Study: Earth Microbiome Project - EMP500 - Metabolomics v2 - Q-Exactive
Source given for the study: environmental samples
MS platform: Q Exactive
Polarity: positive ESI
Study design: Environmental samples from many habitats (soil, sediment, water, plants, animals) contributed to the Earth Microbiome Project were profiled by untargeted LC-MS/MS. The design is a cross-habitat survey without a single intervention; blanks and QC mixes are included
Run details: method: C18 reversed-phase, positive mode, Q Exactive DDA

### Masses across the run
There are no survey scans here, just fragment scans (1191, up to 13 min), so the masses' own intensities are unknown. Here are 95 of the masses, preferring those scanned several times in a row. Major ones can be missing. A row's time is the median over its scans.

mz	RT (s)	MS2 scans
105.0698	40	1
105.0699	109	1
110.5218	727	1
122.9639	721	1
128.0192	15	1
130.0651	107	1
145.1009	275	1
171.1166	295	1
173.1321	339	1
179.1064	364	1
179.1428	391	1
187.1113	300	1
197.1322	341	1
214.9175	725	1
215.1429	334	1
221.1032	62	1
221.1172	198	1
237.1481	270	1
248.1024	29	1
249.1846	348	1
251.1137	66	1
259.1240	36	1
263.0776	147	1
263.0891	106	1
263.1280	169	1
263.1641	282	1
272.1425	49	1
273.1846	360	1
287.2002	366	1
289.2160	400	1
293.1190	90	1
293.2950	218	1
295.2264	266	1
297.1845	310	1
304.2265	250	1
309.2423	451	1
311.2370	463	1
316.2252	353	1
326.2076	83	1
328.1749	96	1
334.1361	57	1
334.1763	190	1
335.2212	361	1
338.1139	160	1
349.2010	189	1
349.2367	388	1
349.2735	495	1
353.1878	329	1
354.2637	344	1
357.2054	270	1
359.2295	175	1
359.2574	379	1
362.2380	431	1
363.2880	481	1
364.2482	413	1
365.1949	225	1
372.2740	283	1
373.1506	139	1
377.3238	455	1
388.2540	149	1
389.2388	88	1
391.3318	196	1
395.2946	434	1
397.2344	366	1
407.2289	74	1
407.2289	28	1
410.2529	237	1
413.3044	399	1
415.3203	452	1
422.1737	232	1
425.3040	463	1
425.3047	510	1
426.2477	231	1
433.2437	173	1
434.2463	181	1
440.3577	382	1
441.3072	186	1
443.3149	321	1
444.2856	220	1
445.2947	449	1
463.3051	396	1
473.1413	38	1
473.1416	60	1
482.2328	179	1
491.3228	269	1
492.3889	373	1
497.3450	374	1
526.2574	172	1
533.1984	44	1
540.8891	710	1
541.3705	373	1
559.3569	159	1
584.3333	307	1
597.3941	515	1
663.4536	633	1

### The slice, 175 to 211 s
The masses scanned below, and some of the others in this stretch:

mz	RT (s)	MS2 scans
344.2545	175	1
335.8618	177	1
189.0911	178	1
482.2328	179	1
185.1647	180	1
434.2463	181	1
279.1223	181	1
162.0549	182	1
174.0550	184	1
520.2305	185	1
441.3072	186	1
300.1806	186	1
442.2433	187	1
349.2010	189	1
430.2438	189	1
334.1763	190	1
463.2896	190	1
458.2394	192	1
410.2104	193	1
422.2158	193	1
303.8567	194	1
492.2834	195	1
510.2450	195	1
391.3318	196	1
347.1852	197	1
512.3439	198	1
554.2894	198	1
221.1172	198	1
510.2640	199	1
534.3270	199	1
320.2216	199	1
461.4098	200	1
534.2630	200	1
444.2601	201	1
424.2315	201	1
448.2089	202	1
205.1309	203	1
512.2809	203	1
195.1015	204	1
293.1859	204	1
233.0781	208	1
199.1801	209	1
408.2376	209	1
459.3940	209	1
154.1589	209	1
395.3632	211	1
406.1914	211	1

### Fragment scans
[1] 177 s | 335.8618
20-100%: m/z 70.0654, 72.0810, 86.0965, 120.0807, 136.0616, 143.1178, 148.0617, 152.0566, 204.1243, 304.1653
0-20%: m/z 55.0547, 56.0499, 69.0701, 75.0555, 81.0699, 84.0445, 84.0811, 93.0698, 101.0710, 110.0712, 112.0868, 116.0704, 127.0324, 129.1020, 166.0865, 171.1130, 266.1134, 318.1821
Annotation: By mass alone: 129.1020 C6H13N2O+, 120.0807 C8H10N+, 110.0712 C5H8N3+, 86.0965 C5H12N+, 84.0811 C5H10N+, 84.0445 C4H6NO+, 75.0555 C2H7N2O+, 72.0810 C4H10N+, 70.0654 C4H8N+, 69.0701 C5H9+, 55.0547 C4H7+. Possible markers: 120.0807 (phenylalanine immonium), 110.0712 (histidine immonium), 70.0654 (proline immonium). Formula: undetermined. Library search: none.

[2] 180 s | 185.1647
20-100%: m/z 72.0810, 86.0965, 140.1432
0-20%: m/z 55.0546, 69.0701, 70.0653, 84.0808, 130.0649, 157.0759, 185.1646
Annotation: The ion is C10H21N2O+.
Assigned peaks: 185.1646 = C10H21N2O+ (precursor); 140.1432 = C9H18N+; 86.0965 = C5H12N+; 72.0810 = C4H10N+; 69.0701 = C5H9+

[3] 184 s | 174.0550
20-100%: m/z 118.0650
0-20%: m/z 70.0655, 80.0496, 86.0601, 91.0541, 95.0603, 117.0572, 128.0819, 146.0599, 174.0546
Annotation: The ion is C10H8NO2+.
Assigned peaks: 174.0546 = C10H8NO2+ (precursor); 146.0599 = C9H8NO+; 118.0650 = C8H8N+

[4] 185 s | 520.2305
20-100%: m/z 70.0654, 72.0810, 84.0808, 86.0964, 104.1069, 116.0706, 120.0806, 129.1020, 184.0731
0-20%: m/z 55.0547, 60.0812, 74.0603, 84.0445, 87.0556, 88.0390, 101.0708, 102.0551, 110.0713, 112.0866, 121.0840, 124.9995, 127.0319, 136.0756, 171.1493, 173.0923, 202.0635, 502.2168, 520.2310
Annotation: By mass alone: 171.1493 C9H19N2O+, 129.1020 C6H13N2O+, 120.0806 C8H10N+, 116.0706 C5H10NO2+, 112.0866 C5H10N3+, 110.0713 C5H8N3+, 104.1069 C5H14NO+, 88.0390 C3H6NO2+, 86.0964 C5H12N+, 84.0808 C5H10N+, 84.0445 C4H6NO+, 72.0810 C4H10N+, 70.0654 C4H8N+, 55.0547 C4H7+. Possible markers: 120.0806 (phenylalanine immonium), 104.1069 (choline), 84.0808 (lysine or pipecolate immonium). Candidate ion formulas, none certain: C22H38N3O9S+ 0.12; C26H38N3O4S2+ 0.12. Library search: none.

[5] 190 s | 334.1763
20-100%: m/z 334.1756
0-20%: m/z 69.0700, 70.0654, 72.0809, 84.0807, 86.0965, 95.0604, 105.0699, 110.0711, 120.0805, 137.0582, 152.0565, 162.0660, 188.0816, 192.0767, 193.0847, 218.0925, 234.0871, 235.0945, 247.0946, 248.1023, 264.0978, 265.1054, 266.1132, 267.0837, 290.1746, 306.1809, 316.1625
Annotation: C17H24N3O4+ fits the precursor's mass; [M+H]+ of C17H23N3O4. Structure not assigned.
Assigned peaks: 334.1756 = C17H24N3O4+ (precursor); 306.1809 = C16H24N3O3+; 266.1132 = C12H16N3O4+; 265.1054 = C12H15N3O4+•; 264.0978 = C12H14N3O4+; 248.1023 = C12H14N3O3+; 235.0945 = C11H13N3O3+•; 234.0871 = C11H12N3O3+; 218.0925 = C11H12N3O2+; 193.0847 = C9H11N3O2+•; 192.0767 = C9H10N3O2+; 188.0816 = C10H10N3O+; 162.0660 = C8H8N3O+; 137.0582 = C6H7N3O+•; 120.0805 = C8H10N+; 110.0711 = C5H8N3+; 105.0699 = C8H9+; 95.0604 = C5H7N2+; 86.0965 = C5H12N+; 84.0807 = C5H10N+; 72.0809 = C4H10N+; 70.0654 = C4H8N+; 69.0700 = C5H9+

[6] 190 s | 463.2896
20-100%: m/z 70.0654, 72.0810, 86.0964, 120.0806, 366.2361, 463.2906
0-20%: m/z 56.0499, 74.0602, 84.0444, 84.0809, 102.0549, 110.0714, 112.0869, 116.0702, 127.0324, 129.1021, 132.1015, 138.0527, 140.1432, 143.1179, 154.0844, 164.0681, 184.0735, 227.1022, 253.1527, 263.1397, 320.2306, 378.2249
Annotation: Likely formula C22H40N4O5 ([M+Na]+, ion C22H40N4NaO5+).
Assigned peaks: 463.2906 = C22H40N4NaO5+ (precursor); 378.2249 = C19H33NNaO5+; 366.2361 = C17H33N3NaO4+; 320.2306 = C16H31N3NaO2+; 263.1397 = C14H19N2O3+; 253.1527 = C11H22N2NaO3+; 227.1022 = C10H15N2O4+; 164.0681 = C7H11NNaO2+; 154.0844 = C6H13NNaO2+; 143.1179 = C7H15N2O+; 140.1432 = C9H18N+; 138.0527 = C5H9NNaO2+; 132.1015 = C6H14NO2+; 129.1021 = C6H13N2O+; 120.0806 = C8H10N+; 116.0702 = C5H10NO2+; 112.0869 = C5H10N3+; 110.0714 = C5H8N3+; 102.0549 = C4H8NO2+; 86.0964 = C5H12N+; 84.0809 = C5H10N+; 84.0444 = C4H6NO+; 74.0602 = C3H8NO+; 72.0810 = C4H10N+; 70.0654 = C4H8N+; 56.0499 = C3H6N+

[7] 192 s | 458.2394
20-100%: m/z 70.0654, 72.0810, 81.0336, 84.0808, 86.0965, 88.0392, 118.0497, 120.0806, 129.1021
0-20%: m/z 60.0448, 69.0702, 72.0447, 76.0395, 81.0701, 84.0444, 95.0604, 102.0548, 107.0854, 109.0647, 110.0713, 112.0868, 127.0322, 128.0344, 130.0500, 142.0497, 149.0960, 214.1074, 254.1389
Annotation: By mass alone: 149.0960 C10H13O+, 142.0497 C6H8NO3+, 130.0500 C5H8NO3+, 129.1021 C6H13N2O+, 128.0344 C5H6NO3+, 120.0806 C8H10N+, 118.0497 C4H8NO3+, 112.0868 C5H10N3+, 110.0713 C5H8N3+, 109.0647 C7H9O+, 107.0854 C8H11+, 102.0548 C4H8NO2+, 95.0604 C5H7N2+, 88.0392 C3H6NO2+, 86.0965 C5H12N+, 84.0808 C5H10N+, 84.0444 C4H6NO+, 81.0701 C6H9+, 81.0336 C5H5O+, 76.0395 C2H6NO2+, 72.0810 C4H10N+, 72.0447 C3H6NO+, 70.0654 C4H8N+, 69.0702 C5H9+, 60.0448 C2H6NO+. Possible markers: 120.0806 (phenylalanine immonium), 110.0713 (histidine immonium), 84.0808 (lysine or pipecolate immonium). Candidate ion formulas, none certain: C23H32N5O5+ 0.34. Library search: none.

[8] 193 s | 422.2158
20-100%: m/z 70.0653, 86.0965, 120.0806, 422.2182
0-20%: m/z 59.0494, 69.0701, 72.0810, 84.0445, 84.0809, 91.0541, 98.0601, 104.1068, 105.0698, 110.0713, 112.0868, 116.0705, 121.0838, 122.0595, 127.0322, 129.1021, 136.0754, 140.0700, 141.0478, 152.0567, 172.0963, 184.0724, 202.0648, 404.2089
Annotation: By mass alone: 136.0754 C8H10NO+, 129.1021 C6H13N2O+, 120.0806 C8H10N+, 116.0705 C5H10NO2+, 112.0868 C5H10N3+, 110.0713 C5H8N3+, 105.0698 C8H9+, 104.1068 C5H14NO+, 98.0601 C5H8NO+, 91.0541 C7H7+, 86.0965 C5H12N+, 84.0809 C5H10N+, 84.0445 C4H6NO+, 72.0810 C4H10N+, 70.0653 C4H8N+, 69.0701 C5H9+, 59.0494 C3H7O+. Possible markers: 120.0806 (phenylalanine immonium), 110.0713 (histidine immonium), 84.0809 (lysine or pipecolate immonium). Candidate ion formulas, none certain: C21H29N5NaO3+ 0.09. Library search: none.

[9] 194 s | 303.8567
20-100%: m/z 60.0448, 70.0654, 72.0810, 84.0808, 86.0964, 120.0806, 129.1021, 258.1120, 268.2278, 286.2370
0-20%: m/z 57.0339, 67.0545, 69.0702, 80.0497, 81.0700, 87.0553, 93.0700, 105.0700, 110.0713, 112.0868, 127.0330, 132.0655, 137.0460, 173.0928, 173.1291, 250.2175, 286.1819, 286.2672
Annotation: By mass alone: 93.0700 C7H9+, 87.0553 C3H7N2O+, 86.0964 C5H12N+, 84.0808 C5H10N+, 81.0700 C6H9+, 80.0497 C5H6N+, 72.0810 C4H10N+, 70.0654 C4H8N+, 69.0702 C5H9+, 67.0545 C5H7+, 60.0448 C2H6NO+, 57.0339 C3H5O+. Possible markers: 86.0964 (leucine or isoleucine immonium), 84.0808 (lysine or pipecolate immonium), 70.0654 (proline immonium). Formula: undetermined. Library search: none.

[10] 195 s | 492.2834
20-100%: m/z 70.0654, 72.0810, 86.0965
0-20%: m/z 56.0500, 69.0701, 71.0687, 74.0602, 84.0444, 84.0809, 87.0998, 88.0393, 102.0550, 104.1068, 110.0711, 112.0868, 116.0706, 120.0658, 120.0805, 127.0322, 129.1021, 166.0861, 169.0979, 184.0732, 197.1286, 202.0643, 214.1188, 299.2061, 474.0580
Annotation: By mass alone: 129.1021 C6H13N2O+, 120.0805 C8H10N+, 120.0658 C4H10NO3+, 116.0706 C5H10NO2+, 112.0868 C5H10N3+, 110.0711 C5H8N3+, 104.1068 C5H14NO+, 102.0550 C4H8NO2+, 86.0965 C5H12N+, 84.0809 C5H10N+, 84.0444 C4H6NO+, 74.0602 C3H8NO+, 72.0810 C4H10N+, 70.0654 C4H8N+. Possible markers: 120.0805 (phenylalanine immonium), 110.0711 (histidine immonium), 84.0809 (lysine or pipecolate immonium). Formula: undetermined. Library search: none.

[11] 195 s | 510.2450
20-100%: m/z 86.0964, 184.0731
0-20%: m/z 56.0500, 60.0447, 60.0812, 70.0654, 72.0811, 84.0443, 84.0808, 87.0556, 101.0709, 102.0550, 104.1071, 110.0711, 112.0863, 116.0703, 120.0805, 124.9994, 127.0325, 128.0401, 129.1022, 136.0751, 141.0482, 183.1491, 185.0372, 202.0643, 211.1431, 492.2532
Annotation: By mass alone: 129.1022 C6H13N2O+, 120.0805 C8H10N+, 86.0964 C5H12N+, 84.0808 C5H10N+, 72.0811 C4H10N+, 70.0654 C4H8N+. Possible markers: 70.0654 (proline immonium). Formula: undetermined. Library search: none.

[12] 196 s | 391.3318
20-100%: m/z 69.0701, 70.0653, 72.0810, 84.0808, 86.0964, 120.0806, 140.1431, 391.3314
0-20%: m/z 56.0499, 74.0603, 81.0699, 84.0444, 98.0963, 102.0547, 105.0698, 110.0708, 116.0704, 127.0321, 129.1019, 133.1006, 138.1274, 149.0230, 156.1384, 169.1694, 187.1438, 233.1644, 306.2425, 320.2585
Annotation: The ion is C24H43N2O2+.
Assigned peaks: 391.3314 = C24H43N2O2+ (precursor); 320.2585 = C20H34NO2+; 306.2425 = C19H32NO2+; 233.1644 = C14H21N2O+; 187.1438 = C9H19N2O2+; 169.1694 = C10H21N2+; 156.1384 = C9H18NO+; 140.1431 = C9H18N+; 138.1274 = C9H16N+; 133.1006 = C10H13+; 129.1019 = C6H13N2O+; 120.0806 = C8H10N+; 116.0704 = C5H10NO2+; 105.0698 = C8H9+; 102.0547 = C4H8NO2+; 98.0963 = C6H12N+; 86.0964 = C5H12N+; 84.0808 = C5H10N+; 84.0444 = C4H6NO+; 81.0699 = C6H9+; 74.0603 = C3H8NO+; 72.0810 = C4H10N+; 70.0653 = C4H8N+; 69.0701 = C5H9+; 56.0499 = C3H6N+

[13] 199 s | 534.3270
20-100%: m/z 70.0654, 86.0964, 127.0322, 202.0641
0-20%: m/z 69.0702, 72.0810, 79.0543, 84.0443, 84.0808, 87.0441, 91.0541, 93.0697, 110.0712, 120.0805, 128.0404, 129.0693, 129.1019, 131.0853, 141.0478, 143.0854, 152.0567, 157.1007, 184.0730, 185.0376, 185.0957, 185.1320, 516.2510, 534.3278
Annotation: Likely formula C25H45N5O6 ([M+Na]+, ion C25H45N5NaO6+). This ion alone may not settle the call.
Assigned peaks: 534.3278 = C25H45N5NaO6+ (precursor); 202.0641 = C15H8N+; 185.1320 = C14H17+; 185.0957 = C13H13O+; 157.1007 = C12H13+; 152.0567 = C5H6N5O+; 143.0854 = C11H11+; 129.1019 = C6H13N2O+; 129.0693 = C10H9+; 120.0805 = C8H10N+; 110.0712 = C5H8N3+; 93.0697 = C7H9+; 91.0541 = C7H7+; 87.0441 = C4H7O2+; 86.0964 = C5H12N+; 84.0808 = C5H10N+; 84.0443 = C4H6NO+; 79.0543 = C6H7+; 72.0810 = C4H10N+; 70.0654 = C4H8N+; 69.0702 = C5H9+

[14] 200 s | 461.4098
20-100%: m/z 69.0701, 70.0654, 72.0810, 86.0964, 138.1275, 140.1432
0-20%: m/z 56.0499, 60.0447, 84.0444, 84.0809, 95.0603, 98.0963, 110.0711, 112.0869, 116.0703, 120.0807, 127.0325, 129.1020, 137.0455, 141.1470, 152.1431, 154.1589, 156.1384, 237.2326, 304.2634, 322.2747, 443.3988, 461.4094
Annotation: Likely formula C29H52N2O2 ([M+H]+, ion C29H53N2O2+).
Assigned peaks: 461.4094 = C29H53N2O2+ (precursor); 237.2326 = C15H29N2+; 154.1589 = C10H20N+; 140.1432 = C9H18N+; 138.1275 = C9H16N+; 129.1020 = C6H13N2O+; 120.0807 = C8H10N+; 98.0963 = C6H12N+; 86.0964 = C5H12N+; 84.0809 = C5H10N+; 72.0810 = C4H10N+; 70.0654 = C4H8N+; 69.0701 = C5H9+

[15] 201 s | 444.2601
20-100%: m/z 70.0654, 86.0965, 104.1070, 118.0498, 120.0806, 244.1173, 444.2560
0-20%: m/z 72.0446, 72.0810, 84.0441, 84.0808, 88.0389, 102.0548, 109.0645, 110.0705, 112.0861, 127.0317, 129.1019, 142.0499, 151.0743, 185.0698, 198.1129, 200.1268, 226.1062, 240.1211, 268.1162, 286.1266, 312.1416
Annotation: By mass alone: 142.0499 C6H8NO3+, 129.1019 C6H13N2O+, 120.0806 C8H10N+, 118.0498 C4H8NO3+, 112.0861 C5H10N3+, 110.0705 C5H8N3+, 109.0645 C7H9O+, 104.1070 C5H14NO+, 102.0548 C4H8NO2+, 88.0389 C3H6NO2+, 86.0965 C5H12N+, 84.0808 C5H10N+, 84.0441 C4H6NO+, 72.0810 C4H10N+, 72.0446 C3H6NO+, 70.0654 C4H8N+. Possible markers: 120.0806 (phenylalanine immonium), 104.1070 (choline), 86.0965 (leucine or isoleucine immonium). Candidate ion formulas, none certain: C23H34N5O4+ 0.21. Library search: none.

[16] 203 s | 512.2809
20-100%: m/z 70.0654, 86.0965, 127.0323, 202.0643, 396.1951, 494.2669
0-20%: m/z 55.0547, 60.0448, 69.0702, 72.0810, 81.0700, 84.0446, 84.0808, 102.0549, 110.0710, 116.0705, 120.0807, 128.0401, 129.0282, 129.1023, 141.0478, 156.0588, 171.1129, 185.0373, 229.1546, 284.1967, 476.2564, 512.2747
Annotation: By mass alone: 129.1023 C6H13N2O+, 120.0807 C8H10N+, 116.0705 C5H10NO2+, 110.0710 C5H8N3+, 86.0965 C5H12N+, 84.0808 C5H10N+, 84.0446 C4H6NO+, 81.0700 C6H9+, 72.0810 C4H10N+, 70.0654 C4H8N+, 60.0448 C2H6NO+. Possible markers: 70.0654 (proline immonium). Formula: undetermined. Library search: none.

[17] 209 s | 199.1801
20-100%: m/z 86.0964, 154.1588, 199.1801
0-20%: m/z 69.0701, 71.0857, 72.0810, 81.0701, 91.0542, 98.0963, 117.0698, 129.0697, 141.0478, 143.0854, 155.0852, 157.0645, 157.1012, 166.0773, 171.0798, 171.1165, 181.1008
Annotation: The ion is C11H23N2O+. May be an in-source fragment.
Assigned peaks: 199.1801 = C11H23N2O+ (precursor); 154.1588 = C10H20N+; 86.0964 = C5H12N+; 69.0701 = C5H9+

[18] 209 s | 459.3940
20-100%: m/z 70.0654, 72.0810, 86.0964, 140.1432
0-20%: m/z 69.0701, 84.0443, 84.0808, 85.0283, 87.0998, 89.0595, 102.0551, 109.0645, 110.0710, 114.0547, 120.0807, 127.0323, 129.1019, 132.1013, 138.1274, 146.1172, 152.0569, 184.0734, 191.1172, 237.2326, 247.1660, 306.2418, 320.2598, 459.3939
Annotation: The ion is C29H51N2O2+.
Assigned peaks: 459.3939 = C29H51N2O2+ (precursor); 140.1432 = C9H18N+; 138.1274 = C9H16N+; 129.1019 = C6H13N2O+; 120.0807 = C8H10N+; 86.0964 = C5H12N+; 84.0808 = C5H10N+; 72.0810 = C4H10N+; 70.0654 = C4H8N+; 69.0701 = C5H9+

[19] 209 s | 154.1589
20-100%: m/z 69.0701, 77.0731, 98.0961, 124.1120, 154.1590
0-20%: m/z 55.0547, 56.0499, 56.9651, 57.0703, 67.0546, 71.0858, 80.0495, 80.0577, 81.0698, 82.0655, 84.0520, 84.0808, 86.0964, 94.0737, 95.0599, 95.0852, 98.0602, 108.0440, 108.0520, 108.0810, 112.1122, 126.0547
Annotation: The ion is C10H20N+.
Assigned peaks: 154.1590 = C10H20N+ (precursor); 124.1120 = C8H14N+; 112.1122 = C7H14N+; 98.0961 = C6H12N+; 95.0852 = C7H11+; 86.0964 = C5H12N+; 84.0808 = C5H10N+; 82.0655 = C5H8N+; 81.0698 = C6H9+; 71.0858 = C5H11+; 69.0701 = C5H9+; 67.0546 = C5H7+; 57.0703 = C4H9+; 56.0499 = C3H6N+; 55.0547 = C4H7+

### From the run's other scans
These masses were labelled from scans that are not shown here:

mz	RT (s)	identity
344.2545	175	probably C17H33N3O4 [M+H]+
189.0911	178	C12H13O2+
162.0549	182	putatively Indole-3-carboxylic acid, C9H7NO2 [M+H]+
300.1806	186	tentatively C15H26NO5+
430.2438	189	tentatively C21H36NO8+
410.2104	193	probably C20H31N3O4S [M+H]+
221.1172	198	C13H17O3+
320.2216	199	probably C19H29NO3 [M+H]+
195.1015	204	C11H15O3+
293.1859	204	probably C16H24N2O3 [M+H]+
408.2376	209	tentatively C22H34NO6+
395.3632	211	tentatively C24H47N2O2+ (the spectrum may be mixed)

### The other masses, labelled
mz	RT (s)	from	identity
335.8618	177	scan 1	not assigned
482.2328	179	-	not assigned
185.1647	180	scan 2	C10H21N2O+
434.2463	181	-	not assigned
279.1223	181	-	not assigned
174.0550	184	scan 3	C10H8NO2+
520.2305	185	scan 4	not assigned
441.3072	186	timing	probably [M+H]+ of the molecule that gives 463.2896 (C22H40N4O5)
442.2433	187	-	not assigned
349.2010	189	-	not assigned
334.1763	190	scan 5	probably C17H23N3O4 [M+H]+
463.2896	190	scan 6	probably C22H40N4O5 [M+Na]+
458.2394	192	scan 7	not assigned
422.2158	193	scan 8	not assigned
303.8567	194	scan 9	not assigned
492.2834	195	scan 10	not assigned
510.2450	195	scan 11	not assigned
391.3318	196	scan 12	C24H43N2O2+
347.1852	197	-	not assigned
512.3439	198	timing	probably [M+H]+ of the molecule that gives 534.3270 (C25H45N5O6)
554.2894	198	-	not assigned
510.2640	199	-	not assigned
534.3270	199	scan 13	probably C25H45N5O6 [M+Na]+
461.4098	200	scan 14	probably C29H52N2O2 [M+H]+
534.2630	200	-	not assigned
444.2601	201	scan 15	not assigned
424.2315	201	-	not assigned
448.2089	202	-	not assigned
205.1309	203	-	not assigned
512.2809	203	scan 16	not assigned
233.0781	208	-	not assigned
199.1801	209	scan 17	C11H23N2O+
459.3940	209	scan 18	C29H51N2O2+
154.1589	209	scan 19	C10H20N+
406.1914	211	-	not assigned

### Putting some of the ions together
- At 190 s, 2 masses probably come from one molecule, C22H40N4O5: 463.2896 [M+Na]+ and 441.3072 [M+H]+.
- At 199 s, 2 masses probably come from one molecule, C25H45N5O6: 534.3270 [M+Na]+ and 512.3439 [M+H]+.